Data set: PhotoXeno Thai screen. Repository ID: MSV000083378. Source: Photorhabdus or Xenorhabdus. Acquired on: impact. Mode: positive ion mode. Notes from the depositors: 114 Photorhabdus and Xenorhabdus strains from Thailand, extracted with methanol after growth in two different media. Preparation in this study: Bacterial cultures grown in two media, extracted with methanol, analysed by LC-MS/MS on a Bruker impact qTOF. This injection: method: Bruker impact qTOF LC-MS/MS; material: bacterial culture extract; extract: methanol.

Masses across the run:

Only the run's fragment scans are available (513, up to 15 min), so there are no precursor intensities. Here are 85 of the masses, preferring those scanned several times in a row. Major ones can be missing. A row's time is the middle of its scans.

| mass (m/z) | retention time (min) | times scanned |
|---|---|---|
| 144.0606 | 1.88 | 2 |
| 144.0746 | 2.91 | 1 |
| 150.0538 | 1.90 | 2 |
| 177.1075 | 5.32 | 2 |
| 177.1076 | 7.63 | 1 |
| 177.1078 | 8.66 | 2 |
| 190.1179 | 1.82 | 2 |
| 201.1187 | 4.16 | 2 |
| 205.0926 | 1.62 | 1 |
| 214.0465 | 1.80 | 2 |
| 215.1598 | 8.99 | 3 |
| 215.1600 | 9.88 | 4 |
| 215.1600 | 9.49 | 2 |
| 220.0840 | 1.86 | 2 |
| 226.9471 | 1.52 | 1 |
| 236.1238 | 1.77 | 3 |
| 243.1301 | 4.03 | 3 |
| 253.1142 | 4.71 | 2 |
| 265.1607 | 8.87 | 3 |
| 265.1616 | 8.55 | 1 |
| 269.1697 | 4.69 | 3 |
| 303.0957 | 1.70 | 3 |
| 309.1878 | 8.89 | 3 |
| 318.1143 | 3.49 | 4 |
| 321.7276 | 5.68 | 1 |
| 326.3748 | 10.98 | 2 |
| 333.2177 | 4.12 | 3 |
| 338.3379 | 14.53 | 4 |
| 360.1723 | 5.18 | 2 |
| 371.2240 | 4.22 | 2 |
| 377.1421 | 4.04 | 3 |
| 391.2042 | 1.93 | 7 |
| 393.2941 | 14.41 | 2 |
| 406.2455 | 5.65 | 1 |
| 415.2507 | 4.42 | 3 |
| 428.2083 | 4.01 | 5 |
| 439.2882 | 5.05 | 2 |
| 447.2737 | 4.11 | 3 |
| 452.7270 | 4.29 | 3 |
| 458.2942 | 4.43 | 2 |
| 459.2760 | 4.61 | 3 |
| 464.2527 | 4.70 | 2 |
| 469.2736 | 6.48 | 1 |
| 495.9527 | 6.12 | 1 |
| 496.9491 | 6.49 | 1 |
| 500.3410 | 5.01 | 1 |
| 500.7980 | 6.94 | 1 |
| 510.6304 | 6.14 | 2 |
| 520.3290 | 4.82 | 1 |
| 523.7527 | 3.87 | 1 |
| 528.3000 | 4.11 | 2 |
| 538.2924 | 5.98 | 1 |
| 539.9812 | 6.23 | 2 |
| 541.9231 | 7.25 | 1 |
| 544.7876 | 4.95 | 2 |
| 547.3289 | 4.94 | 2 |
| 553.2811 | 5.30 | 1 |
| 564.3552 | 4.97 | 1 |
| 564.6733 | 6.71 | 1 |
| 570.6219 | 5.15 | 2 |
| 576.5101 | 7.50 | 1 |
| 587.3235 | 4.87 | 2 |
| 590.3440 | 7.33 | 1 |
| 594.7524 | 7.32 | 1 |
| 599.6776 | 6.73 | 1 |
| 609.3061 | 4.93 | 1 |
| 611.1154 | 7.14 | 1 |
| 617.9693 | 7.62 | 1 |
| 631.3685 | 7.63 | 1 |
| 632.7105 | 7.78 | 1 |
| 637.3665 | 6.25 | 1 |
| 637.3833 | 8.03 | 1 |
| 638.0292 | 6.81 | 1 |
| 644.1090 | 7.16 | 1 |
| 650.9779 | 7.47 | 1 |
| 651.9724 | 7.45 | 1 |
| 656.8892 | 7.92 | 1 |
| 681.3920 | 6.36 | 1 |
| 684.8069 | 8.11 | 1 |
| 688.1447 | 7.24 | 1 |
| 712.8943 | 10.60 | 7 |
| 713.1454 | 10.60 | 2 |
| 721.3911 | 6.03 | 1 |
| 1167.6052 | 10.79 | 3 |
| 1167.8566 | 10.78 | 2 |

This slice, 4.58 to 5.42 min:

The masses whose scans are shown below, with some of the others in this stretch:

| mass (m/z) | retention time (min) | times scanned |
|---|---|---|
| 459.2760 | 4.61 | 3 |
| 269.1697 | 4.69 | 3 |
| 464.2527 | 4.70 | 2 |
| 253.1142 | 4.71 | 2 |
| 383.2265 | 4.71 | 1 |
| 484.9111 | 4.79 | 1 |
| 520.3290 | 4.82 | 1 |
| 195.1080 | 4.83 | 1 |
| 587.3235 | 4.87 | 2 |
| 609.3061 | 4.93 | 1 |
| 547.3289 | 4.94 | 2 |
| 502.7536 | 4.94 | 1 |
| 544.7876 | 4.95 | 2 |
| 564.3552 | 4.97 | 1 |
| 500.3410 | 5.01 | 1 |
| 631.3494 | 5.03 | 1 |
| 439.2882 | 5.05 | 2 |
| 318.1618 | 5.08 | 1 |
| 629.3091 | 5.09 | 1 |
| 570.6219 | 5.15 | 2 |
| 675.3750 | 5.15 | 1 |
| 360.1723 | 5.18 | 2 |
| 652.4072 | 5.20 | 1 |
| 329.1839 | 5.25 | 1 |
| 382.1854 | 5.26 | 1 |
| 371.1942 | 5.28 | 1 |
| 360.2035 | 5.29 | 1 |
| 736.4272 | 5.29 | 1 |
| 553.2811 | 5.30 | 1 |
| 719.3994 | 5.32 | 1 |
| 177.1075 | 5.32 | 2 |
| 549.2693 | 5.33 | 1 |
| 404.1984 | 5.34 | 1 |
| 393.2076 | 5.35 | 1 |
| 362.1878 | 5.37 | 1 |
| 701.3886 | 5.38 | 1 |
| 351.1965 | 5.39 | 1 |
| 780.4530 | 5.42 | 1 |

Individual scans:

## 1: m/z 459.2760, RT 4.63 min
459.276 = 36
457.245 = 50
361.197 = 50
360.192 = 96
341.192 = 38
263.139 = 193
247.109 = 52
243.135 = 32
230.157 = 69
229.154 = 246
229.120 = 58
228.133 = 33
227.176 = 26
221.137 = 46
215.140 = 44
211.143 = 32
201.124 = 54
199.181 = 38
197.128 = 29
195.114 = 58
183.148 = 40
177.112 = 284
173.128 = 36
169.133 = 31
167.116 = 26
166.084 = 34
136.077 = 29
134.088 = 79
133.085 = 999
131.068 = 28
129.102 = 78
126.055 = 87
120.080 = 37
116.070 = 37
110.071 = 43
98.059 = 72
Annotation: Composition C20H43O11+; not identified further. Another ion of the same compound would help confirm this.
Peaks:
195.114 C15H15+
215.140 C15H19O+
229.120 C15H17O2+
459.276 C20H43O11+ (precursor)

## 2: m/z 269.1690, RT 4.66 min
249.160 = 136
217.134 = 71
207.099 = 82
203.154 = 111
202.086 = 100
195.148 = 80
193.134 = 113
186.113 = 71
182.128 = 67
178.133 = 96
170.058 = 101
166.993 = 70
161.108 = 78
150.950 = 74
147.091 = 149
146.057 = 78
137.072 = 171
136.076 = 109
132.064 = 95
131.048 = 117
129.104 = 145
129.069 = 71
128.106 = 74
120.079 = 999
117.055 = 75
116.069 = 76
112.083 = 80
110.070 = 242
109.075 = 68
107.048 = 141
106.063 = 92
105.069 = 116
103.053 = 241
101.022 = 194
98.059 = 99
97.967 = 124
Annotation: No annotation.

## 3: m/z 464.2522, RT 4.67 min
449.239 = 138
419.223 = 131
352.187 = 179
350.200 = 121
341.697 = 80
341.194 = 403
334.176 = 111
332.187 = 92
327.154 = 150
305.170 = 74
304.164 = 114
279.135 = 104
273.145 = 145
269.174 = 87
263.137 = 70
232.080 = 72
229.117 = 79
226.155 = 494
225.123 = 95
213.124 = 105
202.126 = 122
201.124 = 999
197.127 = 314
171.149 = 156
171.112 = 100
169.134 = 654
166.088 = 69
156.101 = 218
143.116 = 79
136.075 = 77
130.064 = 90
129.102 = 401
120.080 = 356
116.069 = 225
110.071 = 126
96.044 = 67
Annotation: Tentative formulas, best first: C27H34N3O4+ 0.20. Small ions: 116.069 C5H10NO2+.

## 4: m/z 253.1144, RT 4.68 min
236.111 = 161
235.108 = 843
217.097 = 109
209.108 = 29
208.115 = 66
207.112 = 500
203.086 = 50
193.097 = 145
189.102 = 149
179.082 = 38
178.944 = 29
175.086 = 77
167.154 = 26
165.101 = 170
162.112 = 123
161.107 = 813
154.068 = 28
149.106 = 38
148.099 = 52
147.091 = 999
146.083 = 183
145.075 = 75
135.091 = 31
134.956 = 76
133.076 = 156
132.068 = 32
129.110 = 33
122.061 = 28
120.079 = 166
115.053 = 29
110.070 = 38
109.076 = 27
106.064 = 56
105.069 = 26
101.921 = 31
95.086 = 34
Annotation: Ion C12H17N2O4+, likely [M+H]+ of C12H16N2O4; structure open. Class: Diazines.
Peaks:
106.064 C7H8N+
120.079 C8H10N+
145.075 C9H9N2+
147.091 C9H11N2+
161.107 C10H13N2+ (C2H4O4 lost)
165.101 C9H13N2O+ (C3H4O3 lost)
189.102 C11H13N2O+ (CH2O2 + H2O lost)
193.097 C10H13N2O2+ (C2H4O2 lost)
207.112 C11H15N2O2+ (CH2O2 lost)
217.097 C12H13N2O2+ (2 H2O lost)
235.108 C12H15N2O3+ (H2O lost)
Candidates for C12H16N2O4 [M+H]+, with the chance of each:
3-ethyl-2,5-pyrazinedipropanoic acid, CCc1nc(CCC(=O)O)cnc1CCC(=O)O: 43%
Cc1nc(CCC(=O)O)c(C)nc1CCC(=O)O: 11%
O=C(O)CCCc1cnc(CCCC(=O)O)cn1 (in silico): 3%
not listed: 43%

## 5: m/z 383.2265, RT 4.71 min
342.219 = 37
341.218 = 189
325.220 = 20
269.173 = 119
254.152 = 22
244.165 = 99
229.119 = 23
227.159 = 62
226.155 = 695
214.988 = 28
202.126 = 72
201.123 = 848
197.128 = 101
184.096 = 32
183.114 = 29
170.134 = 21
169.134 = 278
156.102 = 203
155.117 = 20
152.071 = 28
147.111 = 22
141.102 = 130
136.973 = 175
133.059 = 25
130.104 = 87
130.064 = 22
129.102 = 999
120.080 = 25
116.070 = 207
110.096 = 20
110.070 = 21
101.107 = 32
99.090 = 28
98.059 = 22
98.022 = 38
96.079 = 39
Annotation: Mass differences fit C2H2O to 341.218. Small ions: 116.070 C5H10NO2+.

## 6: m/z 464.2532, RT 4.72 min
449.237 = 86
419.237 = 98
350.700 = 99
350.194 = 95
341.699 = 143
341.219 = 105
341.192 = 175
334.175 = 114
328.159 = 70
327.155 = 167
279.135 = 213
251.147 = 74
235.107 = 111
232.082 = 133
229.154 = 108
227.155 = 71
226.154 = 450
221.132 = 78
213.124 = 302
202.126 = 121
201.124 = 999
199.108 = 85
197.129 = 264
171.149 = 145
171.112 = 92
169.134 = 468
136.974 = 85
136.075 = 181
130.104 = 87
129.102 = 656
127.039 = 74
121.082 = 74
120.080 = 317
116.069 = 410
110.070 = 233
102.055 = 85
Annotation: Small ions: 116.069 C5H10NO2+, 102.055 C4H8NO2+.

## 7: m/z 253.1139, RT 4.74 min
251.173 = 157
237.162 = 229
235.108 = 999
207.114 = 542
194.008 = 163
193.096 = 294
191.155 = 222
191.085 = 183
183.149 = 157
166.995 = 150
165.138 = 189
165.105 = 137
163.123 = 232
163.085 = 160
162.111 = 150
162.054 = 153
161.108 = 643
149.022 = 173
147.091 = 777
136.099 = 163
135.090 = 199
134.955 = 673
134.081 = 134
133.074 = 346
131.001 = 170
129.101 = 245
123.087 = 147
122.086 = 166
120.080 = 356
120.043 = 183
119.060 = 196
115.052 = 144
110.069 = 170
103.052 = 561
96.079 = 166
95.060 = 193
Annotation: Ion C12H17N2O4+, likely [M+H]+ of C12H16N2O4; structure open. A better scan would help confirm this.
Peaks:
95.060 C5H7N2+
96.079 C6H10N+
103.052 C8H7+
119.060 C7H7N2+
120.043 C7H6NO+
120.080 C8H10N+
129.101 C6H13N2O+
133.074 C8H9N2+
135.090 C8H11N2+
147.091 C9H11N2+
149.022 C8H5O3+
161.108 C10H13N2+ (C2H4O4 lost)
162.054 C9H8NO2+ (C3H9NO2 lost)
163.085 C9H11N2O+ (C3H6O3 lost)
163.123 C10H15N2+ (C2H2O4 lost)
165.138 C10H17N2+ (C2O4 lost)
193.096 C10H13N2O2+ (C2H4O2 lost)
235.108 C12H15N2O3+ (H2O lost)
Candidates for C12H16N2O4 [M+H]+, with the chance of each:
3-ethyl-2,5-pyrazinedipropanoic acid, CCc1nc(CCC(=O)O)cnc1CCC(=O)O: 35%
Cc1nc(CCC(=O)O)c(C)nc1CCC(=O)O: 9%
O=C(O)CCCc1cnc(CCCC(=O)O)cn1 (in silico): 3%
not listed: 53%

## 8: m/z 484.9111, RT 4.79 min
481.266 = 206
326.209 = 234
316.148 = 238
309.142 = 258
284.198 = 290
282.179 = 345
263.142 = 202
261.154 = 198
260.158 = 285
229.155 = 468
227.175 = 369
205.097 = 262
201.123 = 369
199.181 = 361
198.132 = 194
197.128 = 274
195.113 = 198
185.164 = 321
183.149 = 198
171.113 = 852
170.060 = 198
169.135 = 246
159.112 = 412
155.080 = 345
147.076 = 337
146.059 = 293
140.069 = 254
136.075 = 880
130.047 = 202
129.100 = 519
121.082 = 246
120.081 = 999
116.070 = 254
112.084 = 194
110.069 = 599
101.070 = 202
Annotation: Small ions: 116.070 C5H10NO2+, 101.070 C4H9N2O+.

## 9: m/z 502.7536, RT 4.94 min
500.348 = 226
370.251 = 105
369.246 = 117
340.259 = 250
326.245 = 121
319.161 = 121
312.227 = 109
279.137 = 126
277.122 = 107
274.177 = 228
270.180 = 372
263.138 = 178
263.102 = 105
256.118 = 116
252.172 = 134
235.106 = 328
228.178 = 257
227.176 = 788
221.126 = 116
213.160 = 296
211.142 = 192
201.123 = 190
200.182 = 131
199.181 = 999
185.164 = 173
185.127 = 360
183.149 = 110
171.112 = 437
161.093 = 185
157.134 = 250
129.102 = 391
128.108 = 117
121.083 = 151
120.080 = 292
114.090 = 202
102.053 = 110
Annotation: Small ions: 102.053 C4H8NO2+.

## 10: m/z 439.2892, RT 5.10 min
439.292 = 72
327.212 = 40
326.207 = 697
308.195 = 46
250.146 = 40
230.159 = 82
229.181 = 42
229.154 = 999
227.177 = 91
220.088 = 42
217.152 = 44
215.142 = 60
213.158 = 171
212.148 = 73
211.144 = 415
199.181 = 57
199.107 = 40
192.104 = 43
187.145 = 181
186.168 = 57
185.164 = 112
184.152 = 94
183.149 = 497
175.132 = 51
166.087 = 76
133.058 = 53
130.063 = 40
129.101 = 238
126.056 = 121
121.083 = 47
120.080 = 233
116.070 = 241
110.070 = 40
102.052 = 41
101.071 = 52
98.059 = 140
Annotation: Ion C22H39N4O5+, likely [M+H]+ of C22H38N4O5; structure open. Class: Polypeptides.
Peaks:
98.059 C5H8NO+
101.071 C4H9N2O+
110.070 C5H8N3+
116.070 C5H10NO2+
120.080 C8H10N+
126.056 C6H8NO2+
129.101 C6H13N2O+
130.063 C9H8N+
133.058 C4H9N2O3+
175.132 C9H19O3+
183.149 C10H19N2O+
185.164 C10H21N2O+
199.107 C9H15N2O3+
199.181 C11H23N2O+
211.144 C11H19N2O2+
213.158 C11H21N2O2+
215.142 C15H19O+
217.152 C10H21N2O3+
227.177 C17H23+
229.154 C11H21N2O3+
308.195 C16H26N3O3+
439.292 C22H39N4O5+ (precursor)
Candidates for C22H38N4O5 [M+H]+, with the chance of each:
CCC(C)C(N)C(=O)N1CCCC1C(=O)NC(CC(C)C)C(=O)N1CCCC1C(=O)O (in silico): 7%
CC(C)CC(N)C(=O)N1CCCC1C(=O)NC(CC(C)C)C(=O)N1CCCC1C(=O)O (in silico): 6%
CCC(C)C(NC(=O)C1CCCN1C(=O)C(N)CC(C)C)C(=O)N1CCCC1C(=O)O (in silico): 4%
not listed: 83%

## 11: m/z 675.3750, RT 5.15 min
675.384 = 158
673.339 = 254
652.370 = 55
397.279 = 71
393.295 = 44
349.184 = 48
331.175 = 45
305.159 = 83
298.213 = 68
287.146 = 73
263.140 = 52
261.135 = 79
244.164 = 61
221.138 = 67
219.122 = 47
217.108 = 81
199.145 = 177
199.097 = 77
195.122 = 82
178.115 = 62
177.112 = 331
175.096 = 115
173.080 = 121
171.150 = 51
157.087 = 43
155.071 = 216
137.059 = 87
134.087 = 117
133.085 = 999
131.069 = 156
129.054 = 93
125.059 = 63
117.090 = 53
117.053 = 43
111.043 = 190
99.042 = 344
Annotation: Ion C30H59O16+, likely [M+H]+ of C30H58O16; structure open.
Peaks:
99.042 C5H7O2+
111.043 C6H7O2+
117.053 C5H9O3+
117.090 C6H13O2+
125.059 C7H9O2+
129.054 C6H9O3+
137.059 C8H9O2+
155.071 C8H11O3+
157.087 C8H13O3+
173.080 C8H13O4+
195.122 C8H19O5+
199.097 C10H15O4+
217.108 C10H17O5+
219.122 C10H19O5+
261.135 C12H21O6+
263.140 C19H19O+
287.146 C14H23O6+
305.159 C14H25O7+
331.175 C16H27O7+
349.184 C16H29O8+
397.279 C19H41O8+
675.384 C30H59O16+ (precursor)
Candidates for C30H58O16 [M+H]+, with the chance of each:
O=C(CCCCC(=O)OCCOCCOCCOCCOCCOCCO)OCCOCCOCCOCCOCCOCCO (in silico): 6%
O=C(O)CCCCC(=O)OCCOCCOCCOCCOCCOCCOCCOCCOCCOCCOCCOCCO: 3%
OCCOCCOCCOCCOCCOCCOC1COC2C(OCCOCCOCCOCCOCCOCCO)COC12 (in silico): 3%
not listed: 88%

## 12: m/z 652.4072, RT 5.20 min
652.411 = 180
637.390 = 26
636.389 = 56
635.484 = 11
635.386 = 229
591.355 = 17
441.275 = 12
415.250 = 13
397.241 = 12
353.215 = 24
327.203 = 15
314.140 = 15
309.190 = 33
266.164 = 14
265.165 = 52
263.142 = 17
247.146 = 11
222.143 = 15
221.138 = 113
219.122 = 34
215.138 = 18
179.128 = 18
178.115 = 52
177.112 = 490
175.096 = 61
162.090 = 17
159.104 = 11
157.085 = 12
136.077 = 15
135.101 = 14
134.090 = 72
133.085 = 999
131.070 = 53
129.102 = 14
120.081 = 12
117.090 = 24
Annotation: Likely HO-PEG14-OH, OCCOCCOCCOCCOCCOCCOCCOCCOCCOCCOCCOCCOCCOCCO (C28H58O15, [M+NH4]+). Class: Organooxygen compounds.
Peaks:
635.386 C28H59O15+ (NH3 lost)
652.411 C28H62NO15+ (precursor)
Candidates for C28H58O15 [M+NH4]+, with the chance of each:
HO-PEG14-OH, OCCOCCOCCOCCOCCOCCOCCOCCOCCOCCOCCOCCOCCOCCO: 83%
not listed: 17%

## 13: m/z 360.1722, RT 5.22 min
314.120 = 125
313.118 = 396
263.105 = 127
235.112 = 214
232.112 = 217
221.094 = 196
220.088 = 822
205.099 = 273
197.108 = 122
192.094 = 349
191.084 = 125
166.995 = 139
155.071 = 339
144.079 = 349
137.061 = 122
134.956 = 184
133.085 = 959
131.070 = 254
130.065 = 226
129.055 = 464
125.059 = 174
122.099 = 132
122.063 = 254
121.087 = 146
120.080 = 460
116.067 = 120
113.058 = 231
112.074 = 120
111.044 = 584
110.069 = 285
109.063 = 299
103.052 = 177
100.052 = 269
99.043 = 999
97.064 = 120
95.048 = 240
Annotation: Tentative formulas, best first: C16H30N3O2S2+ 0.56; C19H26N3O2S+ 0.17. If right, neutral C16H29N3O2S2, [M+H]+. If C16H30N3O2S2+: peaks explained: 235.112 C14H19OS+, 205.099 C8H17N2O2S+, 134.956 C3H3O2S2+, 130.065 C9H8N+, 125.059 C7H9O2+, 122.063 C4H12NOS+, 120.080 C8H10N+, 112.074 C6H10NO+, 111.044 C6H7O2+, 110.069 C5H8N3+, 103.052 C8H7+, 99.043 C5H7O2+, 97.064 C6H9O+, 95.048 C6H7O+.

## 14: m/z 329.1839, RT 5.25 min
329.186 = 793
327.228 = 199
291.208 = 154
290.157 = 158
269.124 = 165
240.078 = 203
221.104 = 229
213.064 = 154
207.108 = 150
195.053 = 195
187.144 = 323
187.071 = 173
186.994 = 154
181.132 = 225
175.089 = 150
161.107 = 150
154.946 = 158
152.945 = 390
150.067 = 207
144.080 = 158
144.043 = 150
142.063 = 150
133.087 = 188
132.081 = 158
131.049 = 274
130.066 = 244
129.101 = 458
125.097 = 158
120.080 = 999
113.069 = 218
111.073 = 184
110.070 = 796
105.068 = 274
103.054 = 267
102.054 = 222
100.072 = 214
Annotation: Tentative formulas, best first: C19H25N2O3+ 0.56. If right, neutral C19H24N2O3, [M+H]+. If C19H25N2O3+: assigned ions: 269.124 C16H17N2O2+, 213.064 C12H9N2O2+, 187.144 C9H19N2O2+, 181.132 C10H17N2O+, 161.107 C10H13N2+, 144.043 C9H6NO+, 142.063 C10H8N+, 132.081 C9H10N+, 131.049 C9H7O+, 130.066 C9H8N+, 129.101 C6H13N2O+, 120.080 C8H10N+, 113.069 C5H9N2O+, 105.068 C8H9+, 103.054 C8H7+, 102.054 C4H8NO2+.

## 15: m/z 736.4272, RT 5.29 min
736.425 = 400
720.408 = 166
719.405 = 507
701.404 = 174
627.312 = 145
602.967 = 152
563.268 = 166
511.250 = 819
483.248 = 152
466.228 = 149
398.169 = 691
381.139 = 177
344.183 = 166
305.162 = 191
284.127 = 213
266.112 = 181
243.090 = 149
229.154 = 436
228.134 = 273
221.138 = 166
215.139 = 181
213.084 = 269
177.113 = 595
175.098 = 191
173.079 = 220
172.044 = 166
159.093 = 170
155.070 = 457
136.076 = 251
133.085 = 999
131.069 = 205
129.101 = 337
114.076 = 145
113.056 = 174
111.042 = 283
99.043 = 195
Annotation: Mass differences fit NH3 to 719.405.

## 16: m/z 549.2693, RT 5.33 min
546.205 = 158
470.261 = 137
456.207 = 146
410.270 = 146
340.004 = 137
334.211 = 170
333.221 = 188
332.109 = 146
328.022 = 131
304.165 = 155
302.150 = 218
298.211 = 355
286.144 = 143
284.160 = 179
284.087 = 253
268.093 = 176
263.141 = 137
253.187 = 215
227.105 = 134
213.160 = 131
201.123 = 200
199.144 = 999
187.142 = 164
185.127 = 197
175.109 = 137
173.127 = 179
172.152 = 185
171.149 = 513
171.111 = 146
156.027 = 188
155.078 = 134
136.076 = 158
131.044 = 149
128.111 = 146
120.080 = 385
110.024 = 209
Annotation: Tentative formulas, best first: C33H38N2NaO4+ 0.28.

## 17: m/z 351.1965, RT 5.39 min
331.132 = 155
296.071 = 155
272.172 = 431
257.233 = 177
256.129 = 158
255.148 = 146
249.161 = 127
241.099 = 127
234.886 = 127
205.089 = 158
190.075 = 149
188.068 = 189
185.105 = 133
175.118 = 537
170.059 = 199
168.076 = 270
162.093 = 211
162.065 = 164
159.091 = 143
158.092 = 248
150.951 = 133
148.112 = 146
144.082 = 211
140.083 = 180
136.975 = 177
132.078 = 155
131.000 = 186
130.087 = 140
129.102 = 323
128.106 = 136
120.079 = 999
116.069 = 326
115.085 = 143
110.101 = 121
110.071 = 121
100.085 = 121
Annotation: Small ions: 130.087 C6H12NO2+, 116.069 C5H10NO2+, 115.085 C5H11N2O+.

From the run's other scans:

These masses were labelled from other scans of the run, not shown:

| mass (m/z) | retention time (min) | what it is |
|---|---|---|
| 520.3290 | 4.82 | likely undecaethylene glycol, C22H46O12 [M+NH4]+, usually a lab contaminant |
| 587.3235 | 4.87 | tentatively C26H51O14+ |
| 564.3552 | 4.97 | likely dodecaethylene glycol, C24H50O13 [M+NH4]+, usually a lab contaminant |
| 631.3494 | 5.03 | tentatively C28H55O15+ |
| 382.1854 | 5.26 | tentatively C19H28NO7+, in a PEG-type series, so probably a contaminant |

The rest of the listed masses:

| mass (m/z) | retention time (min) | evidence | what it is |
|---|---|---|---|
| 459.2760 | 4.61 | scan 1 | probably C20H43O11+, in a PEG-type series, so probably a contaminant |
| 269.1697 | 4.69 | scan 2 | unassigned |
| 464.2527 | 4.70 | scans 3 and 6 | unassigned |
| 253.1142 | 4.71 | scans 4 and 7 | probably C12H16N2O4 [M+H]+ |
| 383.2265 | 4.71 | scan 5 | unassigned |
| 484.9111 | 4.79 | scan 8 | unassigned |
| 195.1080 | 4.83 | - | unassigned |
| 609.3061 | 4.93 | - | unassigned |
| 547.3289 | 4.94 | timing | probably [M+H]+ of the molecule that gives 564.3552 (likely dodecaethylene glycol), usually a lab contaminant |
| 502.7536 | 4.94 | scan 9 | unassigned |
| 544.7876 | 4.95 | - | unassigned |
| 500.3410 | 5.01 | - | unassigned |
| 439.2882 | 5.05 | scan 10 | probably C22H38N4O5 [M+H]+ |
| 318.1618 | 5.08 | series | probably an ethoxylated polymer, in a series with steps of C2H4O |
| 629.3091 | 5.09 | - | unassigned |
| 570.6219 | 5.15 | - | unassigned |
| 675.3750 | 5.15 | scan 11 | probably C30H58O16 [M+H]+ |
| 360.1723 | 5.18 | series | probably an ethoxylated polymer, in a series with steps of C2H4O |
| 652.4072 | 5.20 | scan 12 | likely HO-PEG14-OH, C28H58O15 [M+NH4]+, usually a lab contaminant |
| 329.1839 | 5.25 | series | probably an ethoxylated polymer, in a series with steps of C2H4O |
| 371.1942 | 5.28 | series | probably an ethoxylated polymer, in a series with steps of C2H4O |
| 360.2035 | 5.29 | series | probably an ethoxylated polymer, in a series with steps of C2H4O |
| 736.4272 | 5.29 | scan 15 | unassigned |
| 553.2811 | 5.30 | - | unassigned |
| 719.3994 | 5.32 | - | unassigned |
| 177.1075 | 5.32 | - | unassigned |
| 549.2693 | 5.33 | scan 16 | unassigned |
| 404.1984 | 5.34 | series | probably an ethoxylated polymer, in a series with steps of C2H4O |
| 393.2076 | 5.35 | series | probably an ethoxylated polymer, in a series with steps of C2H4O |
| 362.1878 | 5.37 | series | probably an ethoxylated polymer, in a series with steps of C2H4O |
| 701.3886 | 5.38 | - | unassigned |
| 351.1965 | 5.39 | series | probably an ethoxylated polymer, in a series with steps of C2H4O |
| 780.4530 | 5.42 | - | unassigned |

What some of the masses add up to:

- At 4.97 min, 2 masses probably come from one molecule, likely dodecaethylene glycol (C24H50O13), usually a lab contaminant: 564.3552 [M+NH4]+ and 547.3289 [M+H]+.